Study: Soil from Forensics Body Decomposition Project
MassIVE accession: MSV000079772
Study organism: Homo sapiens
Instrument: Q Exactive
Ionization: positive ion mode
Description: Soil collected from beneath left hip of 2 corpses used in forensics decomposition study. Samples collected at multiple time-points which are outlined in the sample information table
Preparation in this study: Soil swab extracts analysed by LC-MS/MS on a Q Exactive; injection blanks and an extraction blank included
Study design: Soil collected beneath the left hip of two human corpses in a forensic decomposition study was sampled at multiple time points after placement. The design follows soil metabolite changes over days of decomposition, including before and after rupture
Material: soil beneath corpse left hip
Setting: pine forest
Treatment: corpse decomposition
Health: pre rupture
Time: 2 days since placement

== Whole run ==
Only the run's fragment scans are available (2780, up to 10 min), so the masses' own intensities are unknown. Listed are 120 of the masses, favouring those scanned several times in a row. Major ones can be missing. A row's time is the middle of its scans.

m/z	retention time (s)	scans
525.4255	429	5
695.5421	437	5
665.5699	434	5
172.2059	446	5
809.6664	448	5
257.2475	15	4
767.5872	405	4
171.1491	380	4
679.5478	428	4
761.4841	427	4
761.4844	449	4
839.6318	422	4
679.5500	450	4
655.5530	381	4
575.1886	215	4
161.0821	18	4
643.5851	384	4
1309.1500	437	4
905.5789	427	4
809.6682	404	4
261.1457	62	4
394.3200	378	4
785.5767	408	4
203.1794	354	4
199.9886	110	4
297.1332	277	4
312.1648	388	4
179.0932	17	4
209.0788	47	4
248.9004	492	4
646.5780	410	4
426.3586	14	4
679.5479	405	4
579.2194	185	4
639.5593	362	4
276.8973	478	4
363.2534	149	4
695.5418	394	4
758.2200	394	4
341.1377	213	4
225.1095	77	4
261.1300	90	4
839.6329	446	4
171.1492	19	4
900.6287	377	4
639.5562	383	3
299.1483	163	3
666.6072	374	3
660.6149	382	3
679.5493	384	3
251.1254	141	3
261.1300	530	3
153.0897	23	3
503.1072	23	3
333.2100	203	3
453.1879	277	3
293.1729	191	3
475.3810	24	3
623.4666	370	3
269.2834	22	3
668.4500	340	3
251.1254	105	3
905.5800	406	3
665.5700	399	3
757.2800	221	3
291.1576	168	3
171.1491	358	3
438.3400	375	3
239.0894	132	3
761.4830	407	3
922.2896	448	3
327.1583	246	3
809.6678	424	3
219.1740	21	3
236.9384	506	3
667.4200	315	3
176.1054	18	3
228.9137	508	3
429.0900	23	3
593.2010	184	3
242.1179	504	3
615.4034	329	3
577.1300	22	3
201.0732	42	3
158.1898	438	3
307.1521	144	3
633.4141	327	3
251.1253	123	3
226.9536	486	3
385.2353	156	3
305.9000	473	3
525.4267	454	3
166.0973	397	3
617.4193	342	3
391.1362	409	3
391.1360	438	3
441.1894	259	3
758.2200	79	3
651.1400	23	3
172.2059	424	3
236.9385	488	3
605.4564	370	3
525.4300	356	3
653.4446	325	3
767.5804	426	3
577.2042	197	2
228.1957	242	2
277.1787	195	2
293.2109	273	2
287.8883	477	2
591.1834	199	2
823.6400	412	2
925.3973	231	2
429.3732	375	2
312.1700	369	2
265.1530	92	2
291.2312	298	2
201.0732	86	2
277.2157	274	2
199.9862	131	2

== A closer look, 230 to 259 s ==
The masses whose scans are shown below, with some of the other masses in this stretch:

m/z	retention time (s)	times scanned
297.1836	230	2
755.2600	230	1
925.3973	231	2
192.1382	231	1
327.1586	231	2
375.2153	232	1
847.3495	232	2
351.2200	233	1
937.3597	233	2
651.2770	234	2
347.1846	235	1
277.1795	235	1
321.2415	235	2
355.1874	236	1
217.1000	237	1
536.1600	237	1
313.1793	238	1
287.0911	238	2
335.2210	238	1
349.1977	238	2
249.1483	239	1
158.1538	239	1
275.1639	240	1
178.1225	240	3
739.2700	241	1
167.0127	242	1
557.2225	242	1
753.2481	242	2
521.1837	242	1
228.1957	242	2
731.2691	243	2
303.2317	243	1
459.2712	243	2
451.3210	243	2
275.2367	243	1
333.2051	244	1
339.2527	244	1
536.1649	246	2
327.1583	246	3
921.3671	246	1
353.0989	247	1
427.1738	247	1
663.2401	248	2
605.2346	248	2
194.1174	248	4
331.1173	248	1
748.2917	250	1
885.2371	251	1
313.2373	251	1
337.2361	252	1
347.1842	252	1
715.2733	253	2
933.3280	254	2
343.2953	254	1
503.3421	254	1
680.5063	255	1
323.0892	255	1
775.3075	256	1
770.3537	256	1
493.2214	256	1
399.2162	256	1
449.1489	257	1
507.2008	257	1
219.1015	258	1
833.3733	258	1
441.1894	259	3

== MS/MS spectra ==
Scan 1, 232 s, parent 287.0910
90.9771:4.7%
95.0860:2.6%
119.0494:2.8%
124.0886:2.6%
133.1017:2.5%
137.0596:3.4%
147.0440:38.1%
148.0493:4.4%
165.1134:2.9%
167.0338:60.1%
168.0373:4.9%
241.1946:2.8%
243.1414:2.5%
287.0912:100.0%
Likely Sakuranetin, COc1cc(O)c2c(c1)OC(c1ccc(O)cc1)CC2=O (C16H14O5, [M+H]+). Class: Flavonoids.
Chance of each structure for C16H14O5 [M+H]+:
  Sakuranetin, COc1cc(O)c2c(c1)OC(c1ccc(O)cc1)CC2=O (0.71)
  none of these (0.29)
Annotated peaks:
  119.0494 C8H7O+
  137.0596 C8H9O2+
  147.0440 C9H7O2+
  167.0338 C8H7O4+
  287.0912 C16H15O5+ precursor

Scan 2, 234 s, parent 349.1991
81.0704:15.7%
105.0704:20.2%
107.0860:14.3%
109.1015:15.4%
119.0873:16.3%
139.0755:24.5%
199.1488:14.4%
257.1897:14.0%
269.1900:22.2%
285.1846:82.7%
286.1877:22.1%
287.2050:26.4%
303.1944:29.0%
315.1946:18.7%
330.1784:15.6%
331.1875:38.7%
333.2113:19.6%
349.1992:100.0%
Mass differences fit CH2O2 to 303.1944, CH2O2 + H2O to 285.1846. Low-mass fragments fit 109.1015 C8H13+, 107.0860 C8H11+, 105.0704 C8H9+, 81.0704 C6H9+.

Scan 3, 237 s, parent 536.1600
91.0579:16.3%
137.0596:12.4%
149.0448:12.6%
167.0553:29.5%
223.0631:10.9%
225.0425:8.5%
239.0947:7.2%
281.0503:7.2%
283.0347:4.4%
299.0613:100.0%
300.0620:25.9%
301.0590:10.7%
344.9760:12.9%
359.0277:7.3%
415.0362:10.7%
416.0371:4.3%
Reads as siloxane background ion.

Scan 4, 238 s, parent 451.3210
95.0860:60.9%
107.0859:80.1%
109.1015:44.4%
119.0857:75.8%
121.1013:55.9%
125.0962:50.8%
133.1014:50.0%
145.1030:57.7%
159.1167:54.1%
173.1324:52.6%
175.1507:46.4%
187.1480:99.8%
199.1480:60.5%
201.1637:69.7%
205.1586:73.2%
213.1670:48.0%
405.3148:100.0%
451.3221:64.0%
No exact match. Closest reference: 3-Hydroxy-11-ursen-28,13-olide, CC1CCC23CCC4(C)C5(C)CCC6C(C)(C)C(O)CCC6(C)C5C=CC4(OC2=O)C3C1C ([M+H-H2O]+ 437.3414), shifted by +13.9793 (+O -H2). That gives C30H43O3+. Most simply CH2 oxidized to a carbonyl, position undetermined. Treat the relationship as a lead only.
Annotated peaks:
  95.0860 C7H11+
  107.0859 C8H11+
  109.1015 C8H13+
  119.0857 C9H11+
  121.1013 C9H13+
  133.1014 C10H13+
  159.1167 C12H15+
  173.1324 C13H17+
  187.1480 C14H19+
  199.1480 C15H19+
  201.1637 C15H21+
  205.1586 C14H21O+
  405.3148 C29H41O+ (CH2O2 lost)
  451.3221 C30H43O3+ precursor

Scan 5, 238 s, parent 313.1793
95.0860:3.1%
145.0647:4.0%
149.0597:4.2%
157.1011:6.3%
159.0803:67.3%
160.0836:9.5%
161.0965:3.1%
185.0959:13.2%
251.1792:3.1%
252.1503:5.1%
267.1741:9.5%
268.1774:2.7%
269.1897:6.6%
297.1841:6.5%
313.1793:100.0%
Composition C20H25O3+; not identified further. Class: Prenol lipids.
Annotated peaks:
  95.0860 C7H11+
  145.0647 C10H9O+
  149.0597 C9H9O2+
  157.1011 C12H13+
  159.0803 C11H11O+
  161.0965 C11H13O+
  185.0959 C13H13O+
  251.1792 C19H23+ (CH2O3 lost)
  267.1741 C19H23O+ (CH2O2 lost)
  269.1897 C19H25O+ (CO2 lost)
  313.1793 C20H25O3+ precursor

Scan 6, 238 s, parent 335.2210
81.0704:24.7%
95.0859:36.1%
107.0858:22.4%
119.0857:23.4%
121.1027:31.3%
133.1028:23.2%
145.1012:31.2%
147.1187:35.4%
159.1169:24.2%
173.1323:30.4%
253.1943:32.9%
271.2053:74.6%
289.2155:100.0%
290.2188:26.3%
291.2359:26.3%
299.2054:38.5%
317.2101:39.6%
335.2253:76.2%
[M+H]+ of C20H30O4; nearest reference C=CC1(C)CC(O)C2(CCC3C(C)(C(=O)O)CCCC3(C)C2=O)C1, or a close isomer.
Annotated peaks:
  107.0858 C8H11+
  119.0857 C9H11+
  145.1012 C11H13+
  159.1169 C12H15+
  173.1323 C13H17+
  253.1943 C19H25+
  271.2053 C19H27O+ (CH2O2 + H2O lost)
  289.2155 C19H29O2+ (CH2O2 lost)
  317.2101 C20H29O3+ (H2O lost)
  335.2253 C20H31O4+ precursor

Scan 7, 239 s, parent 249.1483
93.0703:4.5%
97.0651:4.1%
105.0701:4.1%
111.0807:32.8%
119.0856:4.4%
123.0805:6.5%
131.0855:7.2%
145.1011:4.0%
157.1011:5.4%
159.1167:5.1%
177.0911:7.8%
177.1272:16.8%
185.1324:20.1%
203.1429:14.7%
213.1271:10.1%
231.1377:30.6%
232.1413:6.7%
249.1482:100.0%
Composition C15H21O3+; not identified further. Class: Prenol lipids.
Annotated peaks:
  93.0703 C7H9+
  97.0651 C6H9O+
  105.0701 C8H9+
  111.0807 C7H11O+
  119.0856 C9H11+
  123.0805 C8H11O+
  131.0855 C10H11+
  145.1011 C11H13+
  157.1011 C12H13+ (C3H8O3 lost)
  159.1167 C12H15+ (C3H6O3 lost)
  177.0911 C11H13O2+ (C4H8O lost)
  177.1272 C12H17O+ (C3H4O2 lost)
  185.1324 C14H17+ (CH2O2 + H2O lost)
  203.1429 C14H19O+ (CH2O2 lost)
  213.1271 C15H17O+ (2 H2O lost)
  231.1377 C15H19O2+ (H2O lost)
  249.1482 C15H21O3+ precursor

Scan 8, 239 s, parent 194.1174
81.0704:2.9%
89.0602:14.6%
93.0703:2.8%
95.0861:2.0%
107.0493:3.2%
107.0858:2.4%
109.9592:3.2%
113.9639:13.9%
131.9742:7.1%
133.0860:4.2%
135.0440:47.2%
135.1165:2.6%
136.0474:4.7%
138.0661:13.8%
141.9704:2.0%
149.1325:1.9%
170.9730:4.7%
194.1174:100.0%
Composition C11H16NO2+; not identified further.
Annotated peaks:
  81.0704 C6H9+
  93.0703 C7H9+
  95.0861 C7H11+ (C4H5NO2 lost)
  107.0493 C7H7O+ (C4H9NO lost)
  107.0858 C8H11+ (C3H5NO2 lost)
  135.0440 C8H7O2+ (C3H9N lost)
  135.1165 C10H15+ (CHNO2 lost)
  194.1174 C11H16NO2+ precursor

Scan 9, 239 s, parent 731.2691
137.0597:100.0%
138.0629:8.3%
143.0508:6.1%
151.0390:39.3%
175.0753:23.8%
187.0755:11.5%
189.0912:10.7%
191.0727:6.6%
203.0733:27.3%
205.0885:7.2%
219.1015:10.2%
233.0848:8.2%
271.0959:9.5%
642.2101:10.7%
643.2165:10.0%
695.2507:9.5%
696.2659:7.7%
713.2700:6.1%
C40H43O13+; most likely C40H42O13 as [M+H]+. No structure assigned.
Annotated peaks:
  137.0597 C8H9O2+
  151.0390 C8H7O3+
  175.0753 C11H11O2+
  187.0755 C12H11O2+
  189.0912 C12H13O2+
  219.1015 C13H15O3+
  271.0959 C16H15O4+
  642.2101 C36H34O11+•
  643.2165 C36H35O11+ (C4H8O2 lost)
  695.2507 C40H39O11+ (2 H2O lost)

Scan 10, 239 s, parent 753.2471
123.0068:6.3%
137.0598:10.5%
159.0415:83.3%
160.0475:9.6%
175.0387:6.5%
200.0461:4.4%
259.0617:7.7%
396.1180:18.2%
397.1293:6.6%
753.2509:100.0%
Appears at about the same time as scan 9, and together they fit one molecule, C40H42O13, as [M+H]+ there and [M+Na]+ here. The ion is then C40H42NaO13+.
Annotated peaks:
  137.0598 C8H9O2+
  159.0415 C8H8NaO2+
  175.0387 C10H7O3+
  259.0617 C14H11O5+
  396.1180 C20H21NaO7+•
  397.1293 C22H21O7+
  753.2509 C40H42NaO13+ precursor

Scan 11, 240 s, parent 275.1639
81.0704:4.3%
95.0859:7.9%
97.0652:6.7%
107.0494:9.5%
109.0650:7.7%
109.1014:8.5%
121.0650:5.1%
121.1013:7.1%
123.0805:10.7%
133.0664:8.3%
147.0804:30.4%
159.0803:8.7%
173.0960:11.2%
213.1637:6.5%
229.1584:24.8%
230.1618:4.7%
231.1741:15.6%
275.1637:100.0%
Composition C17H23O3+; not identified further. Class: Prenol lipids.
Annotated peaks:
  81.0704 C6H9+
  95.0859 C7H11+
  97.0652 C6H9O+
  107.0494 C7H7O+
  109.0650 C7H9O+
  109.1014 C8H13+
  121.0650 C8H9O+
  121.1013 C9H13+
  123.0805 C8H11O+
  147.0804 C10H11O+
  159.0803 C11H11O+
  173.0960 C12H13O+
  213.1637 C16H21+ (CH2O3 lost)
  229.1584 C16H21O+ (CH2O2 lost)
  231.1741 C16H23O+ (CO2 lost)
  275.1637 C17H23O3+ precursor

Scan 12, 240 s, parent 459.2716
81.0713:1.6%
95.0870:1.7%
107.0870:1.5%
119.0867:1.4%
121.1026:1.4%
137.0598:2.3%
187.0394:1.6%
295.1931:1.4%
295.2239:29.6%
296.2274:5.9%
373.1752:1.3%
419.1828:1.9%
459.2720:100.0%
C25H40NaO6+; most likely C25H40O6 as [M+Na]+. No structure assigned.
Annotated peaks:
  137.0598 C8H9O2+
  187.0394 C11H7O3+
  295.2239 C16H32NaO3+
  459.2720 C25H40NaO6+ precursor

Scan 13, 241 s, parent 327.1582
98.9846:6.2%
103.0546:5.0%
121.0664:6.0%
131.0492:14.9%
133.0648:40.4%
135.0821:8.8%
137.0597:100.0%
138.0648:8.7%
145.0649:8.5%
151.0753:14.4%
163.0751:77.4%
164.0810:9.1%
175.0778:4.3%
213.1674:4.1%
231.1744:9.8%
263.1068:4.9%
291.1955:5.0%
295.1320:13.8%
Composition C20H23O4+; not identified further.
Annotated peaks:
  103.0546 C8H7+
  131.0492 C9H7O+
  133.0648 C9H9O+
  137.0597 C8H9O2+
  145.0649 C10H9O+
  151.0753 C9H11O2+
  163.0751 C10H11O2+
  263.1068 C18H15O2+
  295.1320 C19H19O3+ (CH4O lost)

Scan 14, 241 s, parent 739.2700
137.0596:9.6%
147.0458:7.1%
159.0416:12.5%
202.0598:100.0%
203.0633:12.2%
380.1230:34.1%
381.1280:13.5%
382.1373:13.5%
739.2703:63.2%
Best ion formula, uncertain: C40H44NaO12+.
Annotated peaks:
  137.0596 C8H9O2+
  159.0416 C8H8NaO2+
  202.0598 C10H11NaO3+•
  380.1230 C20H21NaO6+•
  382.1373 C29H18O+•
  739.2703 C40H44NaO12+ precursor

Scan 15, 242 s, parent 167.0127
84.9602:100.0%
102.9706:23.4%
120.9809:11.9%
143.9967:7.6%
Reads as inorganic or metal-containing ion.

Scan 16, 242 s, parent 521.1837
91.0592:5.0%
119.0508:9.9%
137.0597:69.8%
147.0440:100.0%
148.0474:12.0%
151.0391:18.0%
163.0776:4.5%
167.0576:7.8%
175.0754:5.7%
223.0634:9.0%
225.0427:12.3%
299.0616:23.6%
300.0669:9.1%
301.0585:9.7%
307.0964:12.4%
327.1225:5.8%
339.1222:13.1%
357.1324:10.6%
C29H29O9+; most likely C29H28O9 as [M+H]+. No structure assigned.
Annotated peaks:
  137.0597 C8H9O2+
  147.0440 C9H7O2+
  151.0391 C8H7O3+
  175.0754 C11H11O2+
  307.0964 C19H15O4+
  327.1225 C19H19O5+
  339.1222 C20H19O5+
  357.1324 C20H21O6+

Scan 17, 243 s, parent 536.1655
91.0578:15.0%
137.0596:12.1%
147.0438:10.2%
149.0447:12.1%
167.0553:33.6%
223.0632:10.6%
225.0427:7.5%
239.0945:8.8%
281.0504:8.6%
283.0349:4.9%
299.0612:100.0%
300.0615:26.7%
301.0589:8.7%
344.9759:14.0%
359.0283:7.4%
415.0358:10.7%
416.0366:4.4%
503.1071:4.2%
Reads as siloxane background ion.

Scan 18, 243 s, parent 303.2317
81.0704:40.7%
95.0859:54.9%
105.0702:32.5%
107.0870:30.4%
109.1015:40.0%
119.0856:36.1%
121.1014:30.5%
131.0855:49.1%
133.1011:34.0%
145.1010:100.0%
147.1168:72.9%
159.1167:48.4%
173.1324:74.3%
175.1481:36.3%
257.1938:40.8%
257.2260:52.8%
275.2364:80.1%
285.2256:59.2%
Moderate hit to 7-ethenyl-1,4a,7-trimethyl-3,4,6,8,8a,9,10,10a-octahydro-2H-phenanthrene-1-carboxylic acid, C1C2CCC3C(C)(C(=O)O)CCCC3(C)C2=CCC1(C)C=C; C20H30O2 as [M+H]+. The formula is firmer than the structure.
Annotated peaks:
  81.0704 C6H9+
  95.0859 C7H11+
  105.0702 C8H9+
  109.1015 C8H13+
  119.0856 C9H11+
  121.1014 C9H13+
  131.0855 C10H11+
  133.1011 C10H13+
  145.1010 C11H13+
  147.1168 C11H15+
  159.1167 C12H15+
  173.1324 C13H17+
  175.1481 C13H19+
  257.2260 C19H29+ (CH2O2 lost)

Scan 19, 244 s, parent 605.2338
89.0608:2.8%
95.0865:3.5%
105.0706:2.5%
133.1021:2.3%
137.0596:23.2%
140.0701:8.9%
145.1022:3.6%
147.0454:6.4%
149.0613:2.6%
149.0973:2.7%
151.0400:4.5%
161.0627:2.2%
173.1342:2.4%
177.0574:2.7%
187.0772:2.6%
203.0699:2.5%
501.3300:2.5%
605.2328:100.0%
Low-mass fragments fit 133.1021 C10H13+, 105.0706 C8H9+.

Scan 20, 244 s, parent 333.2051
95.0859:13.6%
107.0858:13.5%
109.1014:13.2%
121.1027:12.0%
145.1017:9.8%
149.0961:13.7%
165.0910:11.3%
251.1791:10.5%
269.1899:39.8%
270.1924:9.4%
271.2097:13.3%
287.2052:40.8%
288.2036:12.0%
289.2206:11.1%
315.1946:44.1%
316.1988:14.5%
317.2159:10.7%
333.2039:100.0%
Mass differences fit H2O to 315.1946, CH2O2 + H2O to 269.1899. Low-mass fragments fit 149.0961 C10H13O+, 145.1017 C11H13+, 109.1014 C8H13+, 107.0858 C8H11+, 95.0859 C7H11+.

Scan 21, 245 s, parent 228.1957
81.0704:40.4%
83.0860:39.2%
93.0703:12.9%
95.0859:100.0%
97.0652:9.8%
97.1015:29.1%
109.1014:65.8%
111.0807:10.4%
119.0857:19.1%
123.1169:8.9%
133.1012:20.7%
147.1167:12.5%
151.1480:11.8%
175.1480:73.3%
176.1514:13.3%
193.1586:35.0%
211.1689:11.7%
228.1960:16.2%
Composition C13H26NO2+; not identified further. Class: Fatty Acyls.
Annotated peaks:
  81.0704 C6H9+
  83.0860 C6H11+
  93.0703 C7H9+
  95.0859 C7H11+
  97.0652 C6H9O+
  97.1015 C7H13+
  109.1014 C8H13+
  111.0807 C7H11O+
  119.0857 C9H11+
  123.1169 C9H15+
  133.1012 C10H13+
  147.1167 C11H15+
  151.1480 C11H19+ (C2H7NO2 lost)
  175.1480 C13H19+ (2 H2O + NH3 lost)
  193.1586 C13H21O+ (H2O + NH3 lost)
  211.1689 C13H23O2+ (NH3 lost)
  228.1960 C13H26NO2+ precursor

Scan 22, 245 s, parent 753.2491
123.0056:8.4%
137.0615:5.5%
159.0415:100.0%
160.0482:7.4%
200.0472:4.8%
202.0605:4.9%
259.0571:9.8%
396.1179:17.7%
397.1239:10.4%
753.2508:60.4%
Appears at about the same time as scan 9, and the two masses fit one molecule, C40H42O13, as [M+H]+ there and [M+Na]+ here. So this ion is probably C40H42NaO13+.
Annotated peaks:
  123.0056 C4H4NaO3+
  159.0415 C8H8NaO2+
  259.0571 C12H12NaO5+
  396.1179 C20H21NaO7+•
  397.1239 C29H17O2+
  753.2508 C40H42NaO13+ precursor

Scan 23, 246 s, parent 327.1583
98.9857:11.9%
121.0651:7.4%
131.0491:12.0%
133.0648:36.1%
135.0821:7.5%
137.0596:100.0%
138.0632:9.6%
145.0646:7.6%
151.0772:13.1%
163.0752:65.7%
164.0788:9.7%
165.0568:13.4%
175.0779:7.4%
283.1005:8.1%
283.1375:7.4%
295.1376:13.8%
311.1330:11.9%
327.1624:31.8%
Composition C20H23O4+; not identified further. A better scan would help confirm this.
Chance of each structure:
  CC12CCCC3(C)C1=C(OC2=O)C(=O)c1cc(C(C)(C)O)ccc13 as [M+H]+ (0.29)
  Cc1c2c3c(cc(=O)c1C)CCC14C(=O)OC(CC1C)C(C2)C34O as [M+H]+ (0.06)
  CC1(C(=O)O)CCCC2(C)C1=C(O)C(=O)c1cc(C(C)(C)O)ccc12 as [M+H-H2O]+ (0.05)
  Cc1cc(=O)c(C)c2c3c1CC1C4CC(C)C(CC2)(C(=O)O4)C31O as [M+H]+ (0.04)
  none of these (0.56)
Annotated peaks:
  121.0651 C8H9O+
  131.0491 C9H7O+
  133.0648 C9H9O+
  137.0596 C8H9O2+
  145.0646 C10H9O+
  163.0752 C10H11O2+
  327.1624 C20H23O4+ precursor

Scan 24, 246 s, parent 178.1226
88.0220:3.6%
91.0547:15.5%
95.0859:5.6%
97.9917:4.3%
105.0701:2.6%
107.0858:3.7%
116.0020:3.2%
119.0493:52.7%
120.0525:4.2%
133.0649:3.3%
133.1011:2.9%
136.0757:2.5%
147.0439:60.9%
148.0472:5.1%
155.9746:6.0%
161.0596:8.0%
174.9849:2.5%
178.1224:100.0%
Composition C11H16NO+; not identified further.

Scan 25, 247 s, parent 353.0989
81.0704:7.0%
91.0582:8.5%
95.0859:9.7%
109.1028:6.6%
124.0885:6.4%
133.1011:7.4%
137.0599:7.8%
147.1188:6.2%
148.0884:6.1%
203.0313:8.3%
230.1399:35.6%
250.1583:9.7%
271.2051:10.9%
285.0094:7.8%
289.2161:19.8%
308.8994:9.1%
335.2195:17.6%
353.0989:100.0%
Best ion formula, uncertain: C18H18NaO6+.

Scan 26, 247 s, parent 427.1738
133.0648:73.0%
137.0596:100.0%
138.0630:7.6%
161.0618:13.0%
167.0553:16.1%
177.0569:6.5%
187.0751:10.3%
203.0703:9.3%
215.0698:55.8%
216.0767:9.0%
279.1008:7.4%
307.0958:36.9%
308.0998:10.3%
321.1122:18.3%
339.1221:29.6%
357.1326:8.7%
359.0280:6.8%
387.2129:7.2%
Best ion formula, uncertain: C24H27O7+.
Annotated peaks:
  133.0648 C9H9O+
  137.0596 C8H9O2+
  167.0553 C5H11O6+
  187.0751 C12H11O2+
  203.0703 C12H11O3+
  215.0698 C13H11O3+
  279.1008 C18H15O3+
  307.0958 C19H15O4+
  321.1122 C20H17O4+
  339.1221 C20H19O5+ (C4H8O2 lost)
  357.1326 C20H21O6+ (C4H6O lost)

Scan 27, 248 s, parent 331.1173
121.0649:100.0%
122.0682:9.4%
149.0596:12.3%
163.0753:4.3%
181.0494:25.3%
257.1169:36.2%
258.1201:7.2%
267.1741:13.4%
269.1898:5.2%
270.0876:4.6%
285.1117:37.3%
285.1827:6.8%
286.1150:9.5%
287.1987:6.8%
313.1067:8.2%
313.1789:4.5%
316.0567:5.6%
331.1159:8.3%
C18H19O6+; most likely C18H18O6 as [M+H]+. No structure assigned.
Chance of each structure for C18H18O6 [M+H]+:
  COc1ccc(CC2(O)Oc3cc(OC)cc(OC)c3C2=O)cc1 (0.08)
  COc1ccc(C2Oc3cc(OC)cc(OC)c3C(=O)C2O)cc1 (0.08)
  COc1ccc(CC(=O)C(=O)c2c(O)cc(OC)cc2OC)cc1 (in silico) (0.04)
  none of these (0.80)
Annotated peaks:
  121.0649 C8H9O+
  149.0596 C9H9O2+
  163.0753 C10H11O2+
  181.0494 C9H9O4+
  257.1169 C16H17O3+ (C2H2O3 lost)
  285.1117 C17H17O4+ (CH2O2 lost)
  313.1067 C18H17O5+ (H2O lost)
  331.1159 C18H19O6+ precursor

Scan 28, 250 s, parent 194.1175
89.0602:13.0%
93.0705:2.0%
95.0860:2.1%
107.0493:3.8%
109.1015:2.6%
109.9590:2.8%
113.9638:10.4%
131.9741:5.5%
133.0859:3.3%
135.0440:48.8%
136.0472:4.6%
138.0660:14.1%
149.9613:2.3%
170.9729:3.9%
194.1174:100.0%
Composition C11H16NO2+; not identified further.
Annotated peaks:
  93.0705 C7H9+
  95.0860 C7H11+ (C4H5NO2 lost)
  107.0493 C7H7O+ (C4H9NO lost)
  109.1015 C8H13+ (C3H3NO2 lost)
  135.0440 C8H7O2+ (C3H9N lost)
  194.1174 C11H16NO2+ precursor

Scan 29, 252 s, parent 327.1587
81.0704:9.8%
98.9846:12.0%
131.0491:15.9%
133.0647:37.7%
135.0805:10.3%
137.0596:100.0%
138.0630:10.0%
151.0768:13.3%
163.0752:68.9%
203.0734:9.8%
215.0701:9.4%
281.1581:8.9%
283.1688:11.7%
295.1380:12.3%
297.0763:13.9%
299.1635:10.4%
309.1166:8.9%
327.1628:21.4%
Composition C20H23O4+; not identified further.
Annotated peaks:
  81.0704 C6H9+
  131.0491 C9H7O+
  133.0647 C9H9O+
  135.0805 C9H11O+
  137.0596 C8H9O2+
  163.0752 C10H11O2+
  215.0701 C13H11O3+
  283.1688 C19H23O2+ (CO2 lost)
  299.1635 C19H23O3+ (CO lost)
  327.1628 C20H23O4+ precursor

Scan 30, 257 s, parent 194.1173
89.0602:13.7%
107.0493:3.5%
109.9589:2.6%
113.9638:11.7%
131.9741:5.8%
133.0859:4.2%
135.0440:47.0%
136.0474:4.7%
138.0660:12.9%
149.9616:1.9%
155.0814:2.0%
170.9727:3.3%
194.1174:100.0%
Composition C11H16NO2+; not identified further.
Annotated peaks:
  107.0493 C7H7O+ (C4H9NO lost)
  135.0440 C8H7O2+ (C3H9N lost)
  194.1174 C11H16NO2+ precursor

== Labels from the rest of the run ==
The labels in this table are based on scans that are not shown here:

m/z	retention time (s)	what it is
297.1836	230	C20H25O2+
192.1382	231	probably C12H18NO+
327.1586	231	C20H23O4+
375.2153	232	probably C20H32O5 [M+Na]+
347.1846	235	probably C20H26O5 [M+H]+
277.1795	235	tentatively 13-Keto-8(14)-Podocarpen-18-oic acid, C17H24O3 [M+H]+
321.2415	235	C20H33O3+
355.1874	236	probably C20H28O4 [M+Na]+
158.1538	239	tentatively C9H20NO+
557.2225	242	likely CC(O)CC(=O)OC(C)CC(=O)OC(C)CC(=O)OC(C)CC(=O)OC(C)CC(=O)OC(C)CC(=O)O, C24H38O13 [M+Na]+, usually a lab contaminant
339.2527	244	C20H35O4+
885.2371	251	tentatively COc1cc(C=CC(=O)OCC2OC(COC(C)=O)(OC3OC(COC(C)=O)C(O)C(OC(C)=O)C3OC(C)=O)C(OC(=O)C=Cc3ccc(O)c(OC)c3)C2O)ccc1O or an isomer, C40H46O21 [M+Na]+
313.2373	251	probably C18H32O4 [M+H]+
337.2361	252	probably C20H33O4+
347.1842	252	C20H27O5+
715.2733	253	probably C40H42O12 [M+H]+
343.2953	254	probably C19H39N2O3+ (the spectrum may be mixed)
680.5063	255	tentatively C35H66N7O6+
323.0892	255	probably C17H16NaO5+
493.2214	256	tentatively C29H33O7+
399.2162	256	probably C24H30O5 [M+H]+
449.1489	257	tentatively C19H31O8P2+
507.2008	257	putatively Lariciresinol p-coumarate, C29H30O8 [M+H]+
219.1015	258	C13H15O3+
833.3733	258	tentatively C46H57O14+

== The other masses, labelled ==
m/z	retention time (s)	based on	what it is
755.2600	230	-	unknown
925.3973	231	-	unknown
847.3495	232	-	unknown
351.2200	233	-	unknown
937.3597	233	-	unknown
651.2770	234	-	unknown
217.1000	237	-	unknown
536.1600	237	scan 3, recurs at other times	probably a siloxane background ion (perhaps background, or a peak's tail)
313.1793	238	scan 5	C20H25O3+
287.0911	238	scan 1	likely Sakuranetin, C16H14O5 [M+H]+
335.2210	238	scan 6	tentatively C=CC1(C)CC(O)C2(CCC3C(C)(C(=O)O)CCCC3(C)C2=O)C1 or an isomer, C20H30O4 [M+H]+
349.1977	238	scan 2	unknown
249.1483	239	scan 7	C15H21O3+
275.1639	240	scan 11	C17H23O3+
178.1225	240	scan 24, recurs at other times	probably C11H16NO+ (perhaps background, or a peak's tail)
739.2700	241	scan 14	tentatively C40H44NaO12+
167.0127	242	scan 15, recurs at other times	probably an inorganic or metal-containing ion (perhaps background, or a peak's tail)
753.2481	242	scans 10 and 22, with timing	probably [M+Na]+ of the molecule that gives 731.2691 (C40H42O13)
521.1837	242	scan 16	probably C29H28O9 [M+H]+
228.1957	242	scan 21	C13H26NO2+
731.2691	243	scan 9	probably C40H42O13 [M+H]+
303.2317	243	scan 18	tentatively 7-ethenyl-1,4a,7-trimethyl-3,4,6,8,8a,9,10,10a-octahydro-2H-phenanthrene-1-carboxylic acid or an isomer, C20H30O2 [M+H]+
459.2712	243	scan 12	probably C25H40O6 [M+Na]+
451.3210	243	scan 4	C30H43O3+
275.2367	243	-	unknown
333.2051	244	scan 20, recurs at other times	unknown (perhaps background, or a peak's tail)
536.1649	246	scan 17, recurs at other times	probably a siloxane background ion (perhaps background, or a peak's tail)
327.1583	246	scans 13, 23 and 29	C20H23O4+
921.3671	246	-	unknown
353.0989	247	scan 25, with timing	probably [M+Na]+ of the molecule that gives 331.1173 (C18H18O6)
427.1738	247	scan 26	tentatively C24H27O7+
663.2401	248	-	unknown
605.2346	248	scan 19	unknown
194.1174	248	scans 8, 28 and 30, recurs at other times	C11H16NO2+ (perhaps background, or a peak's tail)
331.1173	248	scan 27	probably C18H18O6 [M+H]+
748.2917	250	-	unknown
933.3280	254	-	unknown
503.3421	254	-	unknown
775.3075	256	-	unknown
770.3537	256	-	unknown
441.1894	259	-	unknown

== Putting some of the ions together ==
- At 243 s, 2 masses probably come from one molecule, C40H42O13: 731.2691 [M+H]+ and 753.2481 [M+Na]+.
- At 248 s, 2 masses probably come from one molecule, C18H18O6: 331.1173 [M+H]+ and 353.0989 [M+Na]+.